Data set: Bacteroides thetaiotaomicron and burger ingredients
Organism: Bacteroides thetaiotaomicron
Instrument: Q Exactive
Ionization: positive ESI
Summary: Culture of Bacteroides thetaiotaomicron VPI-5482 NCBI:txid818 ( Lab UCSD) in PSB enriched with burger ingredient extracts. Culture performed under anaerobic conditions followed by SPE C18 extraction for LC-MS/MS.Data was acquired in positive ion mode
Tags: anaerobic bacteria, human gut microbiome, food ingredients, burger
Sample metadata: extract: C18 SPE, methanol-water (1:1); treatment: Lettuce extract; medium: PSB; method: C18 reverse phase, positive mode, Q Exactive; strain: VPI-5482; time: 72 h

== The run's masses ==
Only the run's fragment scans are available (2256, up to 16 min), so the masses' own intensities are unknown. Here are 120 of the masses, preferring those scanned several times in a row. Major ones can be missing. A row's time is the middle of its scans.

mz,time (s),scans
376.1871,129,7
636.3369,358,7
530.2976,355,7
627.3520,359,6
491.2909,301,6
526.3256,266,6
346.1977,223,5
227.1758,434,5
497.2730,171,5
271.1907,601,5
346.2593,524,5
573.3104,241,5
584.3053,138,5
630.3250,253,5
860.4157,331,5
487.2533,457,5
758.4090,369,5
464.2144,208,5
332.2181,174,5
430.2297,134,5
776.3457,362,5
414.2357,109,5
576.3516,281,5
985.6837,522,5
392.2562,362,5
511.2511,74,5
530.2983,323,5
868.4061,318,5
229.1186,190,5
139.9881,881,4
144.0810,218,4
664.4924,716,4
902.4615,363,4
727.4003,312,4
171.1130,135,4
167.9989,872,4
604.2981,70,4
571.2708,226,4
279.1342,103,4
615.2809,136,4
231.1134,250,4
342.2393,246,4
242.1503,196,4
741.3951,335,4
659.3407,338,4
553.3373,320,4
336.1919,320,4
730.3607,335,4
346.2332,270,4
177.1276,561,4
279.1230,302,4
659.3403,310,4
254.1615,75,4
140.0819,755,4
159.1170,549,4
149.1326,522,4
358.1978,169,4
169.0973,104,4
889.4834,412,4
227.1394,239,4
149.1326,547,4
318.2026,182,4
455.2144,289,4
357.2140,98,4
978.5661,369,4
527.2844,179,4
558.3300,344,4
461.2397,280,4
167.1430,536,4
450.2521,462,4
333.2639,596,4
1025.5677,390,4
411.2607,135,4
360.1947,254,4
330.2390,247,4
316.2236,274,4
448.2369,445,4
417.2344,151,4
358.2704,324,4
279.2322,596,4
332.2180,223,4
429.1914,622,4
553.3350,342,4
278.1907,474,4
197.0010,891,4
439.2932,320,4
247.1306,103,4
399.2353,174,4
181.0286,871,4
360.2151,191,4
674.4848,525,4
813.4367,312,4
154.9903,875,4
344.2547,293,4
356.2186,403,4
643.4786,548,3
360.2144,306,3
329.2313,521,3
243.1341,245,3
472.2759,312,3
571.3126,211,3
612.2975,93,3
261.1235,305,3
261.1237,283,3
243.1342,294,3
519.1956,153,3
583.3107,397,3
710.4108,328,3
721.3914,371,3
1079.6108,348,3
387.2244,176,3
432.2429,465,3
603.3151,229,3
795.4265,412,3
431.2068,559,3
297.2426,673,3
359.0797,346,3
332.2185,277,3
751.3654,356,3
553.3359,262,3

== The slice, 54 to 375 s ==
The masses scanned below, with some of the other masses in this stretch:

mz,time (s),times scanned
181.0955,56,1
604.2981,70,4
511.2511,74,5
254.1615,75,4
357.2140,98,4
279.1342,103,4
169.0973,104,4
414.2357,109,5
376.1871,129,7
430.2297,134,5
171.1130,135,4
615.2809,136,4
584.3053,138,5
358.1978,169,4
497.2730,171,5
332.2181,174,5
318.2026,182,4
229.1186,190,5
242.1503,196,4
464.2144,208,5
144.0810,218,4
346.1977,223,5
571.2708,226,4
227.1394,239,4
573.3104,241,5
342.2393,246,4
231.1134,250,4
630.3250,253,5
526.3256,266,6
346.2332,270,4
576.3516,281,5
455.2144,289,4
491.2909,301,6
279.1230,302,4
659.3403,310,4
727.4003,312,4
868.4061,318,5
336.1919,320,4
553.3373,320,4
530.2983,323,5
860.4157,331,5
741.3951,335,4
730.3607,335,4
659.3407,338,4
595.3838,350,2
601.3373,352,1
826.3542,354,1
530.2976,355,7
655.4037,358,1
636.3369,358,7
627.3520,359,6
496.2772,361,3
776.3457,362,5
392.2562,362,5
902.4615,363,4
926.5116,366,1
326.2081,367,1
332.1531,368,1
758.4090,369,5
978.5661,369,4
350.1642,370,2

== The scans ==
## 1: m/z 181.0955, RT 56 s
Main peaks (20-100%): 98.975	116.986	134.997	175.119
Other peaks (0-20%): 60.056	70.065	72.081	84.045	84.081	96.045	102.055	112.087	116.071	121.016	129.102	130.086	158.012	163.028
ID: Small ions: 129.102 C6H13N2O+, 116.071 C5H10NO2+, 102.055 C4H8NO2+, 84.081 C5H10N+, 84.045 C4H6NO+, 72.081 C4H10N+, 70.065 C4H8N+. Often a marker: 84.081 (lysine or pipecolate immonium), 84.045 (glutamate or glutamine fragment), 70.065 (proline immonium); isomers are possible.

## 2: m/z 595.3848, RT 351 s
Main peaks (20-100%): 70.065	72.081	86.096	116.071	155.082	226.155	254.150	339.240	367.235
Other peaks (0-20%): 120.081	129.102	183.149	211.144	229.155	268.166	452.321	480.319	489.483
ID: Likely formula C29H50N6O7 ([M+H]+, ion C29H51N6O7+). Confidence 0.77.
Peaks: 70.065 = C4H8N+ | 72.081 = C4H10N+ | 86.096 = C5H12N+ | 116.071 = C5H10NO2+ | 120.081 = C8H10N+ | 129.102 = C6H13N2O+ | 155.082 = C7H11N2O2+ | 183.149 = C10H19N2O+ | 211.144 = C11H19N2O2+ | 226.155 = C11H20N3O2+ | 229.155 = C11H21N2O3+ | 254.150 = C12H20N3O3+ | 268.166 = C13H22N3O3+ | 339.240 = C17H31N4O3+ | 367.235 = C18H31N4O4+ | 480.319 = C24H42N5O5+

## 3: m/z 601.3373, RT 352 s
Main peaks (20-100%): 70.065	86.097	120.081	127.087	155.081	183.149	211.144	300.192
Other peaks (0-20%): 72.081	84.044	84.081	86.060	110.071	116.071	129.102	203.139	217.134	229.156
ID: Small ions: 155.081 C7H11N2O2+, 127.087 C6H11N2O+, 120.081 C8H10N+, 116.071 C5H10NO2+, 86.097 C5H12N+, 84.044 C4H6NO+, 72.081 C4H10N+, 70.065 C4H8N+. Often a marker: 120.081 (phenylalanine immonium), 86.097 (leucine or isoleucine immonium), 70.065 (proline immonium); isomers are possible.

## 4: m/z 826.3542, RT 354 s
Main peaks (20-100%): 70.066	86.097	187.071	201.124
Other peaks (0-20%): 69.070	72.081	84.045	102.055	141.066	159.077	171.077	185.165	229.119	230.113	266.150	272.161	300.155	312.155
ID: Small ions: 102.055 C4H8NO2+, 86.097 C5H12N+, 84.045 C4H6NO+, 72.081 C4H10N+, 70.066 C4H8N+. Often a marker: 86.097 (leucine or isoleucine immonium), 70.066 (proline immonium); isomers are possible.

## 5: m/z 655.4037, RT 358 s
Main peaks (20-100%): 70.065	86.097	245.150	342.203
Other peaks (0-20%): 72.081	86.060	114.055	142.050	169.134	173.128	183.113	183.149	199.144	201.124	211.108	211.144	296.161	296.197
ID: Tentative composition C31H55N6O9+. Confidence 0.59.
Peaks: 70.065 = C4H8N+ | 72.081 = C4H10N+ | 86.060 = C4H8NO+ | 86.097 = C5H12N+ | 142.050 = C6H8NO3+ | 183.113 = C9H15N2O2+ | 183.149 = C10H19N2O+ | 245.150 = C11H21N2O4+ | 296.161 = C14H22N3O4+ | 296.197 = C15H26N3O3+ | 342.203 = C16H28N3O5+

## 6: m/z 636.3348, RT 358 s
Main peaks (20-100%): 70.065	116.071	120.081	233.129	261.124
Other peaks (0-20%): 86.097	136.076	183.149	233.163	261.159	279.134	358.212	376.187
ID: Tentative composition C29H46N7O9+. This ion alone may not settle the call. Confidence 0.84.
Peaks: 70.065 = C4H8N+ | 86.097 = C5H12N+ | 116.071 = C5H10NO2+ | 120.081 = C8H10N+ | 136.076 = C8H10NO+ | 233.129 = C13H17N2O2+ | 261.124 = C14H17N2O3+ | 261.159 = C15H21N2O2+ | 279.134 = C14H19N2O4+ | 376.187 = C19H26N3O5+

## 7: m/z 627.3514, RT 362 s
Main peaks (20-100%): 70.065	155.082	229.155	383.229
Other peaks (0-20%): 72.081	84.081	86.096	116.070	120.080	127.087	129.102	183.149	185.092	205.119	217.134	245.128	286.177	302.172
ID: [M+H]+ of C32H46N6O7; probably Isoleucine, L-prolyl-phenylalanyl-prolylglycyl-prolyl-, CCC(C)C(NC(=O)C1CCCN1C(=O)CNC(=O)C1CCCN1C(=O)C(Cc1ccccc1)NC(=O)C1CCCN1)C(=O)O or a near isomer. Confidence 0.73. Class: Polypeptides.
Peaks: 70.065 = C4H8N+ | 72.081 = C4H10N+ | 84.081 = C5H10N+ | 86.096 = C5H12N+ | 116.070 = C5H10NO2+ | 120.080 = C8H10N+ | 127.087 = C6H11N2O+ | 129.102 = C6H13N2O+ | 155.082 = C7H11N2O2+ | 183.149 = C10H19N2O+ | 185.092 = C8H13N2O3+ | 217.134 = C13H17N2O+ | 229.155 = C11H21N2O3+ | 245.128 = C14H17N2O2+ | 286.177 = C13H24N3O4+ | 302.172 = C13H24N3O5+ | 383.229 = C18H31N4O5+

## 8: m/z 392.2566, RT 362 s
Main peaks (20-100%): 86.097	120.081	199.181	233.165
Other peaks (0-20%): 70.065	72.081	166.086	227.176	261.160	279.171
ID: Likely formula C21H33N3O4 ([M+H]+, ion C21H34N3O4+). Confidence 1.00. Class: Polypeptides.
Peaks: 70.065 = C4H8N+ | 72.081 = C4H10N+ | 86.097 = C5H12N+ | 120.081 = C8H10N+ | 199.181 = C11H23N2O+ | 227.176 = C12H23N2O2+ | 233.165 = C14H21N2O+ | 261.160 = C15H21N2O2+ | 279.171 = C15H23N2O3+
Candidates for C21H33N3O4 [M+H]+, with the chance of each: 9% Ile-Phe-Ile, CCC(C)C(N)C(=O)NC(Cc1ccccc1)C(=O)NC(C(=O)O)C(C)CC | 7% Leu-Phe-Ile, CCC(C)C(NC(=O)C(Cc1ccccc1)NC(=O)C(N)CC(C)C)C(=O)O | 5% Leu-Phe-Leu, CC(C)CC(N)C(=O)NC(Cc1ccccc1)C(=O)NC(CC(C)C)C(=O)O | 3% Ile-Phe-Leu, CCC(C)C(N)C(=O)NC(Cc1ccccc1)C(=O)NC(CC(C)C)C(=O)O | 76% none of these

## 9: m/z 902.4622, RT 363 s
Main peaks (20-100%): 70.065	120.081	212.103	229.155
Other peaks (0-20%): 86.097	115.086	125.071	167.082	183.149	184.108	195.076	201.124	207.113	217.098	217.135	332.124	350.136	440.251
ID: [M+H]+ of C42H63N9O13; a weak lead is CCC(C)C(NC(=O)C1CCCN1C(=O)C(CC(N)=O)NC(=O)C1CCCN1C(=O)C(NC(=O)C(CC(=O)O)NC(=O)C(CO)NC(=O)C(N)Cc1ccccc1)C(C)CC)C(=O)O or something close to it. Confidence 0.51. Class: Peptidomimetics.
Peaks: 70.065 = C4H8N+ | 86.097 = C5H12N+ | 120.081 = C8H10N+ | 125.071 = C6H9N2O+ | 167.082 = C8H11N2O2+ | 183.149 = C10H19N2O+ | 184.108 = C8H14N3O2+ | 195.076 = C9H11N2O3+ | 207.113 = C11H15N2O2+ | 212.103 = C9H14N3O3+ | 217.098 = C12H13N2O2+ | 229.155 = C11H21N2O3+ | 332.124 = C16H18N3O5+
Candidates for C42H63N9O13 [M+H]+, with the chance of each: 28% CCC(C)C(NC(=O)C1CCCN1C(=O)C(CC(N)=O)NC(=O)C1CCCN1C(=O)C(NC(=O)C(CC(=O)O)NC(=O)C(CO)NC(=O)C(N)Cc1ccccc1)C(C)CC)C(=O)O | 3% CCC(C)C(NC(=O)C(CC(=O)O)NC(=O)C(CO)NC(=O)C(N)Cc1ccccc1)C(=O)N1CCCC1C(=O)NC(CC(N)=O)C(=O)N1CCCC1C(=O)NC(CC(C)C)C(=O)O (in silico) | 69% none of these

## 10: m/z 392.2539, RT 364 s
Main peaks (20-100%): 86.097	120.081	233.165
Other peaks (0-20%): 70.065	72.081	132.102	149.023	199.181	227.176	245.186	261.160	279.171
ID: Likely formula C21H33N3O4 ([M+H]+, ion C21H34N3O4+). Confidence 1.00. Class: Polypeptides.
Peaks: 70.065 = C4H8N+ | 72.081 = C4H10N+ | 86.097 = C5H12N+ | 120.081 = C8H10N+ | 199.181 = C11H23N2O+ | 227.176 = C12H23N2O2+ | 233.165 = C14H21N2O+ | 261.160 = C15H21N2O2+ | 279.171 = C15H23N2O3+
Candidates for C21H33N3O4 [M+H]+, with the chance of each: 9% Ile-Phe-Ile, CCC(C)C(N)C(=O)NC(Cc1ccccc1)C(=O)NC(C(=O)O)C(C)CC | 7% Leu-Phe-Ile, CCC(C)C(NC(=O)C(Cc1ccccc1)NC(=O)C(N)CC(C)C)C(=O)O | 5% Leu-Phe-Leu, CC(C)CC(N)C(=O)NC(Cc1ccccc1)C(=O)NC(CC(C)C)C(=O)O | 3% Ile-Phe-Leu, CCC(C)C(N)C(=O)NC(Cc1ccccc1)C(=O)NC(CC(C)C)C(=O)O | 76% none of these

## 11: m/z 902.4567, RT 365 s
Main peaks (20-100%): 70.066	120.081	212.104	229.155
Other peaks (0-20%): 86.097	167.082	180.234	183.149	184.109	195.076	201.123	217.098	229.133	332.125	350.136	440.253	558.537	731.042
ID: Small ions: 167.082 C8H11N2O2+, 120.081 C8H10N+, 86.097 C5H12N+, 70.066 C4H8N+. Often a marker: 120.081 (phenylalanine immonium), 70.066 (proline immonium); isomers are possible.

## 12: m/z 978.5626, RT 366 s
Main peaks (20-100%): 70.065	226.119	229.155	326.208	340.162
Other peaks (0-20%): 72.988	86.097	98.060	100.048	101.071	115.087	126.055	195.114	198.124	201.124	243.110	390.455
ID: Tentative composition C45H76N11O13+. Confidence 0.59.
Peaks: 70.065 = C4H8N+ | 86.097 = C5H12N+ | 98.060 = C5H8NO+ | 101.071 = C4H9N2O+ | 115.087 = C5H11N2O+ | 126.055 = C6H8NO2+ | 198.124 = C9H16N3O2+ | 201.124 = C9H17N2O3+ | 226.119 = C10H16N3O3+ | 229.155 = C11H21N2O3+ | 326.208 = C16H28N3O4+

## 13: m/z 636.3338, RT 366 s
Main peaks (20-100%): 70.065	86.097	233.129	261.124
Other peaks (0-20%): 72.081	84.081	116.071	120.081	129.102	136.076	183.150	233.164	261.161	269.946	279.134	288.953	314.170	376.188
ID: Small ions: 136.076 C8H10NO+, 120.081 C8H10N+, 116.071 C5H10NO2+, 86.097 C5H12N+, 72.081 C4H10N+, 70.065 C4H8N+. Often a marker: 120.081 (phenylalanine immonium), 86.097 (leucine or isoleucine immonium), 70.065 (proline immonium); isomers are possible.

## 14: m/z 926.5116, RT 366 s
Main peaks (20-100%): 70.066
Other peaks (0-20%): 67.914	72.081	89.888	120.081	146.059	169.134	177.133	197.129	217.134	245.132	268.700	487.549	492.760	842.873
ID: Small ions: 169.134 C9H17N2O+, 120.081 C8H10N+, 72.081 C4H10N+, 70.066 C4H8N+. Often a marker: 120.081 (phenylalanine immonium), 70.066 (proline immonium); isomers are possible.

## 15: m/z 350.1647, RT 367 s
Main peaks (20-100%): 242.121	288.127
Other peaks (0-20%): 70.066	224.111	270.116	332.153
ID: Likely formula C15H27NO6S ([M+H]+, ion C15H28NO6S+). Confidence 0.72.
Peaks: 224.111 = C12H18NOS+ | 242.121 = C12H20NO2S+ | 270.116 = C13H20NO3S+ | 288.127 = C13H22NO4S+ | 332.153 = C15H26NO5S+

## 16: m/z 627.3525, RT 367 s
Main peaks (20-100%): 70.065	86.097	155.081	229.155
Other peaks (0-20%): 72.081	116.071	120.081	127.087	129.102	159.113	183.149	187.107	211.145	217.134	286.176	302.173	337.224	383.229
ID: [M+H]+ of C32H46N6O7; probably Isoleucine, L-prolyl-phenylalanyl-prolylglycyl-prolyl-, CCC(C)C(NC(=O)C1CCCN1C(=O)CNC(=O)C1CCCN1C(=O)C(Cc1ccccc1)NC(=O)C1CCCN1)C(=O)O or a near isomer. Confidence 0.72. Class: Polypeptides.
Peaks: 70.065 = C4H8N+ | 72.081 = C4H10N+ | 86.097 = C5H12N+ | 116.071 = C5H10NO2+ | 120.081 = C8H10N+ | 127.087 = C6H11N2O+ | 129.102 = C6H13N2O+ | 155.081 = C7H11N2O2+ | 159.113 = C7H15N2O2+ | 183.149 = C10H19N2O+ | 187.107 = C8H15N2O3+ | 211.145 = C11H19N2O2+ | 217.134 = C13H17N2O+ | 229.155 = C11H21N2O3+ | 286.176 = C13H24N3O4+ | 383.229 = C18H31N4O5+

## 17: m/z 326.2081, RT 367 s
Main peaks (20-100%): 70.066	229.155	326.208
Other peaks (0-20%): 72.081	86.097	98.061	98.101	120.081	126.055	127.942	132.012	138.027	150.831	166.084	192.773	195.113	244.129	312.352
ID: [M+H]+ of C16H27N3O4; a weak lead is Pro-Pro-Ile, CCC(C)C(NC(=O)C1CCCN1C(=O)C1CCCN1)C(=O)O or something close to it. Confidence 0.51. Class: Polypeptides.
Peaks: 70.066 = C4H8N+ | 72.081 = C4H10N+ | 86.097 = C5H12N+ | 98.061 = C5H8NO+ | 120.081 = C8H10N+ | 126.055 = C6H8NO2+ | 195.113 = C10H15N2O2+ | 229.155 = C11H21N2O3+ | 244.129 = C10H18N3O4+ | 326.208 = C16H28N3O4+ (precursor)
Candidates for C16H27N3O4 [M+H]+, with the chance of each: 9% Pro-Pro-Ile, CCC(C)C(NC(=O)C1CCCN1C(=O)C1CCCN1)C(=O)O | 8% Pro-Pro-Leu, CC(C)CC(NC(=O)C1CCCN1C(=O)C1CCCN1)C(=O)O | 83% none of these

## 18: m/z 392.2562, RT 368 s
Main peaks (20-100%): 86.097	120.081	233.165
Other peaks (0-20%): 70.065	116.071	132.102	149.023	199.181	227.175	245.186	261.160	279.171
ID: Likely formula C21H33N3O4 ([M+H]+, ion C21H34N3O4+). Confidence 1.00. Class: Polypeptides.
Peaks: 70.065 = C4H8N+ | 86.097 = C5H12N+ | 120.081 = C8H10N+ | 199.181 = C11H23N2O+ | 227.175 = C12H23N2O2+ | 233.165 = C14H21N2O+ | 261.160 = C15H21N2O2+ | 279.171 = C15H23N2O3+
Candidates for C21H33N3O4 [M+H]+, with the chance of each: 9% Ile-Phe-Ile, CCC(C)C(N)C(=O)NC(Cc1ccccc1)C(=O)NC(C(=O)O)C(C)CC | 7% Leu-Phe-Ile, CCC(C)C(NC(=O)C(Cc1ccccc1)NC(=O)C(N)CC(C)C)C(=O)O | 5% Leu-Phe-Leu, CC(C)CC(N)C(=O)NC(Cc1ccccc1)C(=O)NC(CC(C)C)C(=O)O | 3% Ile-Phe-Leu, CCC(C)C(N)C(=O)NC(Cc1ccccc1)C(=O)NC(CC(C)C)C(=O)O | 76% none of these

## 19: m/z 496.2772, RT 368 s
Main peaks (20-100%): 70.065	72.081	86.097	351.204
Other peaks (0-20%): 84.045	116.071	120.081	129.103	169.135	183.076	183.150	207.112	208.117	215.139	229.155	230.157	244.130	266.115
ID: Likely formula C23H37N5O7 ([M+H]+, ion C23H38N5O7+). Confidence 0.88. Class: Polypeptides.
Peaks: 70.065 = C4H8N+ | 72.081 = C4H10N+ | 86.097 = C5H12N+ | 116.071 = C5H10NO2+ | 120.081 = C8H10N+ | 129.103 = C6H13N2O+ | 183.076 = C8H11N2O3+ | 183.150 = C10H19N2O+ | 207.112 = C11H15N2O2+ | 229.155 = C11H21N2O3+ | 266.115 = C12H16N3O4+ | 351.204 = C17H27N4O4+
Candidates for C23H37N5O7 [M+H]+, with the chance of each: 8% CCC(C)C(NC(=O)C1CCCN1C(=O)CNC(=O)C1CCC(=O)N1)C(=O)NC(C(=O)O)C(C)C (in silico) | 6% CC(C)CC(NC(=O)C1CCCN1C(=O)CNC(=O)C1CCC(=O)N1)C(=O)NC(C(=O)O)C(C)C (in silico) | 86% none of these

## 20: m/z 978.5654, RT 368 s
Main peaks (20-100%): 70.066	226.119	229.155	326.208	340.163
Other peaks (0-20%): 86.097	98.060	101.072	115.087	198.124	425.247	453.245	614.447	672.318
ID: Tentative composition C45H76N11O13+. Confidence 0.59.
Peaks: 70.066 = C4H8N+ | 86.097 = C5H12N+ | 98.060 = C5H8NO+ | 101.072 = C4H9N2O+ | 115.087 = C5H11N2O+ | 198.124 = C9H16N3O2+ | 226.119 = C10H16N3O3+ | 229.155 = C11H21N2O3+ | 326.208 = C16H28N3O4+ | 340.163 = C15H18N9O+

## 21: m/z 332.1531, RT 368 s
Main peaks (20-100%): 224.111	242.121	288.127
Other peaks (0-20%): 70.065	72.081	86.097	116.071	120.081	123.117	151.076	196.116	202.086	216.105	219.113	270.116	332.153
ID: Elutes with scan 15, and the two masses fit one molecule, C15H27NO6S, as [M+H]+ there and [M+H-H2O]+ here. So this ion is probably C15H26NO5S+.
Peaks: 70.065 = C4H8N+ | 86.097 = C5H12N+ | 116.071 = C5H10NO2+ | 120.081 = C8H10N+ | 202.086 = C12H12NO2+ | 224.111 = C12H18NOS+ | 242.121 = C12H20NO2S+ | 270.116 = C13H20NO3S+ | 288.127 = C13H22NO4S+ | 332.153 = C15H26NO5S+ (precursor)

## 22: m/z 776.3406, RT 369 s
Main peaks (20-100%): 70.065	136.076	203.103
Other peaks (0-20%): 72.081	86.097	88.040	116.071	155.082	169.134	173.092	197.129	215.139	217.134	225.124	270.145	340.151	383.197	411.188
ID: Small ions: 173.092 C7H13N2O3+, 155.082 C7H11N2O2+, 136.076 C8H10NO+, 116.071 C5H10NO2+, 88.040 C3H6NO2+, 86.097 C5H12N+, 72.081 C4H10N+, 70.065 C4H8N+. Often a marker: 136.076 (tyrosine immonium), 70.065 (proline immonium); isomers are possible.

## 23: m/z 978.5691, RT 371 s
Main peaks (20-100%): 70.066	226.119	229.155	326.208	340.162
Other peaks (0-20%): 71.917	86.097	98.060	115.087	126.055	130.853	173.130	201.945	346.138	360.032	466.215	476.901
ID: Small ions: 126.055 C6H8NO2+, 115.087 C5H11N2O+, 98.060 C5H8NO+, 86.097 C5H12N+, 70.066 C4H8N+. Often a marker: 70.066 (proline immonium); isomers are possible.

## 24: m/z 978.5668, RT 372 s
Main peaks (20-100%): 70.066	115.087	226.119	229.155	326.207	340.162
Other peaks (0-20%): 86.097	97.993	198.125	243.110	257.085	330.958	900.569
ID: Tentative composition C45H76N11O13+. Confidence 0.59.
Peaks: 70.066 = C4H8N+ | 86.097 = C5H12N+ | 115.087 = C5H11N2O+ | 198.125 = C9H16N3O2+ | 226.119 = C10H16N3O3+ | 229.155 = C11H21N2O3+ | 326.207 = C16H28N3O4+ | 900.569 = C44H74N11O9+

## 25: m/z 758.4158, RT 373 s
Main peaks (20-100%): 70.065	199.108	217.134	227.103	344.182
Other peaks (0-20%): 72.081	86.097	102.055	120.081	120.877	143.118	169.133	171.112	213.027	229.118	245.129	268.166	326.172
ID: Small ions: 120.081 C8H10N+, 86.097 C5H12N+, 70.065 C4H8N+. Often a marker: 70.065 (proline immonium); isomers are possible.

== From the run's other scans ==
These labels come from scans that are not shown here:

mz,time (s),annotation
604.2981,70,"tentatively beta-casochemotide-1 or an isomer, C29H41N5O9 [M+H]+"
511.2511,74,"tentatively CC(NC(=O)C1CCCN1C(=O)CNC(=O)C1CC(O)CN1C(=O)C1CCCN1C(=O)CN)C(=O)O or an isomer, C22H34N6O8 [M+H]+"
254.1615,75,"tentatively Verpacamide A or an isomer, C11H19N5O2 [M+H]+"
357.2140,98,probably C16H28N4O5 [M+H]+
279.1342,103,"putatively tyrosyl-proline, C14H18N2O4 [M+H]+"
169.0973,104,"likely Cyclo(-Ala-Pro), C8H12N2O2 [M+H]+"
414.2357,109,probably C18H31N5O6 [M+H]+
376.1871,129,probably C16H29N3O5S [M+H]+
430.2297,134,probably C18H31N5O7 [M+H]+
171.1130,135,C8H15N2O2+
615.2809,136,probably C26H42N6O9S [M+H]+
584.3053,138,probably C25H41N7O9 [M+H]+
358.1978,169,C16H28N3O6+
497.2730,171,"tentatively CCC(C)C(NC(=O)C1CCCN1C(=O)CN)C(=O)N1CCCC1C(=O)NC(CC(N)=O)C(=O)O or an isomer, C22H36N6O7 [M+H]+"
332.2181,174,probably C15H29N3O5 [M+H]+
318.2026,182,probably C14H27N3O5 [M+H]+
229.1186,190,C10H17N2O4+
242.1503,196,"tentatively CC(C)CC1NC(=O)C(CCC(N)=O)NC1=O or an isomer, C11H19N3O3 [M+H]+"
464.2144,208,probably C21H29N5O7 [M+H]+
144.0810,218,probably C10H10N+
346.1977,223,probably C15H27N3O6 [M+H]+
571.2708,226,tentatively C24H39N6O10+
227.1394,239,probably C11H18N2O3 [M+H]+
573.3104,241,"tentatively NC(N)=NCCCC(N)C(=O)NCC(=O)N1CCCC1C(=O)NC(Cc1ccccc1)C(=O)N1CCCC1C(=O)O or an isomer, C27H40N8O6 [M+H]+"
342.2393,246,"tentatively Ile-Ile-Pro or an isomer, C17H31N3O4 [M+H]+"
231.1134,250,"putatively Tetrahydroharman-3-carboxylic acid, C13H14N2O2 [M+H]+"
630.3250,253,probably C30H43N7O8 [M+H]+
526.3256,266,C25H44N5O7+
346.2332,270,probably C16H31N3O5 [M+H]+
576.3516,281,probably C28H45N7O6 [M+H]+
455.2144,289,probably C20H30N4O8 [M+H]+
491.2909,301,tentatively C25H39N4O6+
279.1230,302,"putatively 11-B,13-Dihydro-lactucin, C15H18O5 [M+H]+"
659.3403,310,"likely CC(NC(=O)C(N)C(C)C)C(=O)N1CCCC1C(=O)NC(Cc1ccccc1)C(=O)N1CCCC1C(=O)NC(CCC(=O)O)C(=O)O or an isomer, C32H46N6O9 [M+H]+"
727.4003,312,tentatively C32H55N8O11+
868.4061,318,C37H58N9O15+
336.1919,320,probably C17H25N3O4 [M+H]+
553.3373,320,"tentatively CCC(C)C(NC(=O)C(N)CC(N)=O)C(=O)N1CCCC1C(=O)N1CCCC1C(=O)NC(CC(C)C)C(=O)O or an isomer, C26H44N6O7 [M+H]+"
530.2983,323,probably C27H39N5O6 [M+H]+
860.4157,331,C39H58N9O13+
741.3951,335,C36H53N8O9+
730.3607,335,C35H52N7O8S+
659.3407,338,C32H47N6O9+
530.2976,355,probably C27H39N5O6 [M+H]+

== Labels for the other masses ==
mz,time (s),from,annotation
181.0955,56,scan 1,unknown
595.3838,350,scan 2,probably C29H50N6O7 [M+H]+
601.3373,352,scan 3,unknown
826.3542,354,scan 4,unknown
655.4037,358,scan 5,tentatively C31H55N6O9+
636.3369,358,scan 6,tentatively C29H46N7O9+
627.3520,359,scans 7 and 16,"likely Isoleucine, L-prolyl-phenylalanyl-prolylglycyl-prolyl- or an isomer, C32H46N6O7 [M+H]+"
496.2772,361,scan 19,probably C23H37N5O7 [M+H]+
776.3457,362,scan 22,unknown
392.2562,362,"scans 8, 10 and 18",probably C21H33N3O4 [M+H]+
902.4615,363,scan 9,"tentatively CCC(C)C(NC(=O)C1CCCN1C(=O)C(CC(N)=O)NC(=O)C1CCCN1C(=O)C(NC(=O)C(CC(=O)O)NC(=O)C(CO)NC(=O)C(N)Cc1ccccc1)C(C)CC)C(=O)O or an isomer, C42H63N9O13 [M+H]+"
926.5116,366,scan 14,unknown
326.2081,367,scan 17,"tentatively Pro-Pro-Ile or an isomer, C16H27N3O4 [M+H]+"
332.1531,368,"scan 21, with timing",probably [M+H-H2O]+ of the molecule that gives 350.1642 (C15H27NO6S)
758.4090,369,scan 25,unknown
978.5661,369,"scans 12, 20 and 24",tentatively C45H76N11O13+
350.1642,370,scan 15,probably C15H27NO6S [M+H]+

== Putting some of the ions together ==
- At 370 s, 2 masses probably come from one molecule, C15H27NO6S: 350.1642 [M+H]+ and 332.1531 [M+H-H2O]+.